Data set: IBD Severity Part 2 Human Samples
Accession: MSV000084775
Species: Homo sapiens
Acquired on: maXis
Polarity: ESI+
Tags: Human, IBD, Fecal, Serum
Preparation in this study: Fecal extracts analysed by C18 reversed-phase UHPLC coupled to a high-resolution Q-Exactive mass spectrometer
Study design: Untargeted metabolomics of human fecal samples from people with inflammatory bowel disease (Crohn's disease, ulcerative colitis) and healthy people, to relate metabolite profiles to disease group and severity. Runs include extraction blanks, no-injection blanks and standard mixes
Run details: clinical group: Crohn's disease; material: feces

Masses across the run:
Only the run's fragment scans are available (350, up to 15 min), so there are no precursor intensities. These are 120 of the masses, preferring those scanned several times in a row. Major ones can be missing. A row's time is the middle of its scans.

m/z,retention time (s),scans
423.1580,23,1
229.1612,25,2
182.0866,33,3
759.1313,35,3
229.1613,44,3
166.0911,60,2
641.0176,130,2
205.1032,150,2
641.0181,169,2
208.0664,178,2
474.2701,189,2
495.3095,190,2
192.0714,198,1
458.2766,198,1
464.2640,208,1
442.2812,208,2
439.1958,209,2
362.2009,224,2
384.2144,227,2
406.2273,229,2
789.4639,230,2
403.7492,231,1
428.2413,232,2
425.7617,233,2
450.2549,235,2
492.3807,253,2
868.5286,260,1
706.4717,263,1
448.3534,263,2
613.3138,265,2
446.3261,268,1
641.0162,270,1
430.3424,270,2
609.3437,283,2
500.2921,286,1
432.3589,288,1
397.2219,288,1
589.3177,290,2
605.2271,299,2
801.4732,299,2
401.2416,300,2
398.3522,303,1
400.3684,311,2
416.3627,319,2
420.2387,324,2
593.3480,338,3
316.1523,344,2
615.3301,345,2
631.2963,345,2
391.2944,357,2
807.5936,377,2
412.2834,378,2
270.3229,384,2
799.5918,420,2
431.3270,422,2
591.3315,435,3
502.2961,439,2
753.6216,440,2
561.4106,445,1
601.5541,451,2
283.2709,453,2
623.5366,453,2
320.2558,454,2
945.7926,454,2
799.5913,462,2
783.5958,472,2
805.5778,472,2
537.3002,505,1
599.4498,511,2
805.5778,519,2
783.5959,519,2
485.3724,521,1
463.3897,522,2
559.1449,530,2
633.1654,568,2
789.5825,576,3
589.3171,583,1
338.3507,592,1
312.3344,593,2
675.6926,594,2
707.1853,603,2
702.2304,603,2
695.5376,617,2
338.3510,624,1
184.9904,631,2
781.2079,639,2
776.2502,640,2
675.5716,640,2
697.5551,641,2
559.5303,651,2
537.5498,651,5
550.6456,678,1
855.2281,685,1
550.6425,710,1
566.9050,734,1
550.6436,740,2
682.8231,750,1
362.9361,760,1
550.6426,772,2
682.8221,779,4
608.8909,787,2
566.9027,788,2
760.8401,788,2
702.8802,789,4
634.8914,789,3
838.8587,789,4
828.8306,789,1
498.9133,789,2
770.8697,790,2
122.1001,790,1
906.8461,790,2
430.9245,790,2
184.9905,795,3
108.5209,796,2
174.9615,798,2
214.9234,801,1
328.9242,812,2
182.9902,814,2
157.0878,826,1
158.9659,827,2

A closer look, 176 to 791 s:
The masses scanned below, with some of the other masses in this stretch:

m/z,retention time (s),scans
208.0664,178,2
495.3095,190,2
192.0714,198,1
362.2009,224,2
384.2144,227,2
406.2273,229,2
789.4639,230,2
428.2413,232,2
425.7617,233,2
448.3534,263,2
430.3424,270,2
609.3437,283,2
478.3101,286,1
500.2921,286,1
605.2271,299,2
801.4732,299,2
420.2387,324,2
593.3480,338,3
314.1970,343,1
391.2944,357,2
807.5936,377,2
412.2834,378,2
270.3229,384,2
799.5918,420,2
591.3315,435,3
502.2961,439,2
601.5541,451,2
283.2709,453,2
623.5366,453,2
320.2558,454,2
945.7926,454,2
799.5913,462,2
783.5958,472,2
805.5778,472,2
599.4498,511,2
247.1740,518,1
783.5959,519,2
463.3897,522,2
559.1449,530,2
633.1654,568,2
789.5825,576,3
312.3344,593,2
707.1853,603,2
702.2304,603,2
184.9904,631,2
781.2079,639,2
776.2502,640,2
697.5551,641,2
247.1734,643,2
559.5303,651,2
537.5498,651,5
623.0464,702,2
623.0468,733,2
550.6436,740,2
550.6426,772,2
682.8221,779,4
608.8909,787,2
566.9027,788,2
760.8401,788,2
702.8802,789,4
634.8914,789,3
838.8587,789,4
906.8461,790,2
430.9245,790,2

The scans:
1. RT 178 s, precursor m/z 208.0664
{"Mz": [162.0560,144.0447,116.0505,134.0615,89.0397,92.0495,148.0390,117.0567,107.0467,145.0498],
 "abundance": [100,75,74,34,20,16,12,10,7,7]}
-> C7H14NO4S+; most likely C7H13NO4S as [M+H]+. No structure assigned. (p = 0.81). Class: Carboxylic acids and derivatives.
Peaks: m/z 92.0495 C6H6N+; m/z 107.0467 C7H7O+; m/z 116.0505 C5H10NS+ loss of C2H4O4; m/z 134.0615 C5H12NOS+ loss of C2H2O3; m/z 162.0560 C6H12NO2S+ loss of CH2O2

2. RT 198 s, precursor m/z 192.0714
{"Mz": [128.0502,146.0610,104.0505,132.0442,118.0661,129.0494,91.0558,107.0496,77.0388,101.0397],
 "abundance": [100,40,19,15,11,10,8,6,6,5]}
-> Reads as calcium adduct ion (CaC7H12N4+). (p = 0.59)

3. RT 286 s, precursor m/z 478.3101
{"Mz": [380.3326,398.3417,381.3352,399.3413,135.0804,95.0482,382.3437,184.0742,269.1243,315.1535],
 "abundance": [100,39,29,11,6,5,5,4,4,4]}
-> C27H45NO4P+; most likely C27H44NO4P as [M+H]+. No structure assigned. (p = 0.71).
Peaks: m/z 95.0482 C6H7O+; m/z 135.0804 C9H11O+; m/z 380.3326 C27H42N+ loss of H3PO4; m/z 382.3437 C27H44N+ loss of HO4P; m/z 398.3417 C27H44NO+ loss of HPO3
Ranked candidates for C27H44NO4P [M+H]+: CC1CCC2C(C)C3C(CC4C5CC=C6CC(OP(=O)(O)O)CCC6(C)C5CCC43C)N2C1 (in silico) 0.10; CC1CCC2C(C)C3CCC4C(CC5C4CC=C4CC(OP(=O)(O)O)CCC45C)C3CN2C1 (in silico) 0.04; none of these 0.86

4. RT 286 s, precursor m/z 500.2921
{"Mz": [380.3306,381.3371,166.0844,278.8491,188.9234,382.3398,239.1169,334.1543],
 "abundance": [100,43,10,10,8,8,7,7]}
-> Appears at about the same time as scan 3, and the two masses fit one molecule, C27H44NO4P, as [M+H]+ there and [M+Na]+ here. That would make the ion C27H44NNaO4P+.
Peaks: m/z 380.3306 C25H43NNa+

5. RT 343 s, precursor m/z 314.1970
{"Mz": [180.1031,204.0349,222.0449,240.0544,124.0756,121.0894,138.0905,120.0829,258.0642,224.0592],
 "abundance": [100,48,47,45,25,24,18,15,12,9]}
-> Tentative composition C16H28NO5+. Some main peaks are unassigned, so the spectrum may be mixed.

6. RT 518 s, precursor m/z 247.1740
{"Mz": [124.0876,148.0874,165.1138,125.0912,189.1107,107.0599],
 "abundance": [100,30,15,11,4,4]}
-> Tentative composition C16H23O2+. (p = 0.54)

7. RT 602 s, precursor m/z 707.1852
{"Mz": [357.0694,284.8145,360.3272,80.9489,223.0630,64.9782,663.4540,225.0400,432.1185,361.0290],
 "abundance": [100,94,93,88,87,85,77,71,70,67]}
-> The ion is C30H36NaO18+. This ion alone may not settle the call.

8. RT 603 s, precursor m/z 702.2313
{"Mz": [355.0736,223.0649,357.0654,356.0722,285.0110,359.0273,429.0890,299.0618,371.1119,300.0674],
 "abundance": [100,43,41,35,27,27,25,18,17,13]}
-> Reads as siloxane background ion. (p = 0.95)

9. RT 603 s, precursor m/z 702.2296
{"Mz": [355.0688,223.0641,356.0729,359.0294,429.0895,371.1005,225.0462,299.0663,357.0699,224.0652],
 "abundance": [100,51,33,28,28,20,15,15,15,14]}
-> Reads as siloxane background ion. (p = 0.95)

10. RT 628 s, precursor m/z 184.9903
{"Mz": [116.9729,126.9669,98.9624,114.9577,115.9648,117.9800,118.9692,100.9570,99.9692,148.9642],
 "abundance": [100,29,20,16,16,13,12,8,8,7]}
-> Reads as inorganic or metal-containing ion. (p = 0.80)

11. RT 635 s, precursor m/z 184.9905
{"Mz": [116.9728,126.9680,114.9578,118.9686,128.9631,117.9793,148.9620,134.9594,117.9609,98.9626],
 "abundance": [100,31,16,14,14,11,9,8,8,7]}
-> Reads as inorganic or metal-containing ion. (p = 0.80)

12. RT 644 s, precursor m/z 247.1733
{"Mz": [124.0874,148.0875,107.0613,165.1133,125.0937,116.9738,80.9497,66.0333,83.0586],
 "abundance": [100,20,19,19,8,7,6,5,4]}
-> Tentative composition C16H23O2+. (p = 0.54)

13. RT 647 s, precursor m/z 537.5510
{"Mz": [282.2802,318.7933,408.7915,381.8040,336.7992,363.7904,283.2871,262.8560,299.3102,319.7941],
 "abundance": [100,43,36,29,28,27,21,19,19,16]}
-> Reads as inorganic or metal-containing ion. (p = 0.80)

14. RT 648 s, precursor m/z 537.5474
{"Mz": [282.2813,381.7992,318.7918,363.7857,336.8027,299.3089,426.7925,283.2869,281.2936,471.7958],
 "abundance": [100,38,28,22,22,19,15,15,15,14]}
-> Reads as inorganic or metal-containing ion. (p = 0.80)

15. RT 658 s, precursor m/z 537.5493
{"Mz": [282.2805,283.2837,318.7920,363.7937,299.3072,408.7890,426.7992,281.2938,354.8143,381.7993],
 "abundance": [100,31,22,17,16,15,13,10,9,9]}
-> Reads as inorganic or metal-containing ion. This scan alone may not settle the call. (p = 0.55)

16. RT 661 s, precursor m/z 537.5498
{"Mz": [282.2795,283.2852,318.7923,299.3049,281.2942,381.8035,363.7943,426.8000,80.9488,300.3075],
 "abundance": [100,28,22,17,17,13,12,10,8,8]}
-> Reads as inorganic or metal-containing ion. This scan alone may not settle the call. (p = 0.62)

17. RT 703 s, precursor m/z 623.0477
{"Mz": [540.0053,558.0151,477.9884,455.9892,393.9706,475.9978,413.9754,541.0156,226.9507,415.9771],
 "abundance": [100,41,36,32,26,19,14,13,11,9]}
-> Reads as inorganic or metal-containing ion. This scan alone may not settle the call. (p = 0.78)

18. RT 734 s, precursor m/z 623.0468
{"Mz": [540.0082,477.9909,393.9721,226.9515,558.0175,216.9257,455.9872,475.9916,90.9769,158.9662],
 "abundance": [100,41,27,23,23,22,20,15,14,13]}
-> Reads as inorganic or metal-containing ion. This scan alone may not settle the call. (p = 0.78)

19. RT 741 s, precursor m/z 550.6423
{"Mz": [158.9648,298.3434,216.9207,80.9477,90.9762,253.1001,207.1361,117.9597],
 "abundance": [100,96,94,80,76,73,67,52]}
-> Reads as inorganic or metal-containing ion. This scan alone may not settle the call. (p = 0.76)

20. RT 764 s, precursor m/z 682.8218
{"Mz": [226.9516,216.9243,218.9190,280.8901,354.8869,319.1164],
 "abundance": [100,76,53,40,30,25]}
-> Reads as inorganic or metal-containing ion. (p = 0.80)

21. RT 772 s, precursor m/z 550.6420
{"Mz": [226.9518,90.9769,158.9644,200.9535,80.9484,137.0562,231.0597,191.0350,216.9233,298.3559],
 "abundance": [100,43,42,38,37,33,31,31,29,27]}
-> Reads as inorganic or metal-containing ion. This scan alone may not settle the call. (p = 0.75)

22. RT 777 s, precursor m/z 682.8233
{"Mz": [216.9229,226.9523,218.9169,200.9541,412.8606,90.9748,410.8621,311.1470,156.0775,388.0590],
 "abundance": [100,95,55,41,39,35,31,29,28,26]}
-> Reads as inorganic or metal-containing ion. (p = 0.80)

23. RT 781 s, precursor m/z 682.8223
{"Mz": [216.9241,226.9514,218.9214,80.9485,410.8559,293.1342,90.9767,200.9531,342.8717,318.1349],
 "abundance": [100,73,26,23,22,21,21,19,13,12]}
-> Reads as inorganic or metal-containing ion. (p = 0.80)

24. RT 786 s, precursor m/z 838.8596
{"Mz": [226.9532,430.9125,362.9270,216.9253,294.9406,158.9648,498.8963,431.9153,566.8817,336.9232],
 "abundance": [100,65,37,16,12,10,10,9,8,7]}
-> Reads as salt cluster ion (C12H8O20F6Na11+). (p = 0.89)

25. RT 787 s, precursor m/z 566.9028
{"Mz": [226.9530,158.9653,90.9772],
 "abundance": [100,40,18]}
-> Reads as inorganic or metal-containing ion. (p = 0.80)

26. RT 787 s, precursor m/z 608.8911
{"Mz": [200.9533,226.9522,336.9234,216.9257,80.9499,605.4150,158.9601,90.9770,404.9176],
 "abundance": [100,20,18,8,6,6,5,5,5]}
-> Reads as inorganic or metal-containing ion. (p = 0.80)

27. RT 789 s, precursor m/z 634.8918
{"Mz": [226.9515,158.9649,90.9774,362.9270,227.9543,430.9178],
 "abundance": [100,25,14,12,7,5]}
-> Reads as inorganic or metal-containing ion. (p = 0.80)

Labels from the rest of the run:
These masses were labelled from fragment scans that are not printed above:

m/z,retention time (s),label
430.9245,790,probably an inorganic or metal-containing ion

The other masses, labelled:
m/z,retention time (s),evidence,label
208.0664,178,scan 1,probably C7H13NO4S [M+H]+
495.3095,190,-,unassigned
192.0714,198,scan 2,probably a calcium adduct ion
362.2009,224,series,"likely an ethoxylated polymer, one of a series with steps of C2H4O"
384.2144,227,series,"likely an ethoxylated polymer, one of a series with steps of C2H4O"
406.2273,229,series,"likely an ethoxylated polymer, one of a series with steps of C2H4O"
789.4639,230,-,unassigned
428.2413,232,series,"likely an ethoxylated polymer, one of a series with steps of C2H4O"
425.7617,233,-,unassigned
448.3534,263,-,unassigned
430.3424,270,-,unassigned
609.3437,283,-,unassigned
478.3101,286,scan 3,probably C27H44NO4P [M+H]+
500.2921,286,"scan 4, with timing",probably [M+Na]+ of the molecule that gives 478.3101 (C27H44NO4P)
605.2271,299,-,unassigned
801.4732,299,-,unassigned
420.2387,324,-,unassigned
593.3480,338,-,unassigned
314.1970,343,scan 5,tentatively C16H28NO5+ (the spectrum may be mixed)
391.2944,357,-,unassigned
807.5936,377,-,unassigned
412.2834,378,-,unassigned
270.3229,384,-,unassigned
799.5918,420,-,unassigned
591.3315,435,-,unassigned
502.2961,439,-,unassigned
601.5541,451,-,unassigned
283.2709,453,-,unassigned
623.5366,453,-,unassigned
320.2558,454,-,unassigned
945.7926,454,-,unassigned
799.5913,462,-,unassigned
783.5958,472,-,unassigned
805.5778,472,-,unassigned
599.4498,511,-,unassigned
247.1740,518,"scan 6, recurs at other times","tentatively C16H23O2+ (perhaps background, or a peak's tail)"
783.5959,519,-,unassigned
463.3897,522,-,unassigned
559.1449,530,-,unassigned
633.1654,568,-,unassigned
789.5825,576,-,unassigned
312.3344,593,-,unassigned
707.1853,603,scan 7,probably C30H36NaO18+
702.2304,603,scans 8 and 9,probably a siloxane background ion
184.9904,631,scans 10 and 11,probably an inorganic or metal-containing ion
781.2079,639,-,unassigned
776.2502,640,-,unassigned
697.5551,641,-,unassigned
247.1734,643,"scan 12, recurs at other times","tentatively C16H23O2+ (perhaps background, or a peak's tail)"
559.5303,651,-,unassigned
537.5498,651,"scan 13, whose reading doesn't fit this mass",unassigned
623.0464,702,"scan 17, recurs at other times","probably an inorganic or metal-containing ion (perhaps background, or a peak's tail)"
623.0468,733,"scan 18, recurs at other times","probably an inorganic or metal-containing ion (perhaps background, or a peak's tail)"
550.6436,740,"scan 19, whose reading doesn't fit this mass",unassigned
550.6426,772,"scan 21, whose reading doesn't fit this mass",unassigned
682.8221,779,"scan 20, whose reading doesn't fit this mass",unassigned
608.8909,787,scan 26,probably an inorganic or metal-containing ion
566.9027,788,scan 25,probably an inorganic or metal-containing ion
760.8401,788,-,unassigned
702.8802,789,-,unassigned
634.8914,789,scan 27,probably an inorganic or metal-containing ion
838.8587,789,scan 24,probably a salt cluster ion
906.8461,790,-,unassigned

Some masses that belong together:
- At 286 s, 2 masses probably come from one molecule, C27H44NO4P: 478.3101 [M+H]+ and 500.2921 [M+Na]+.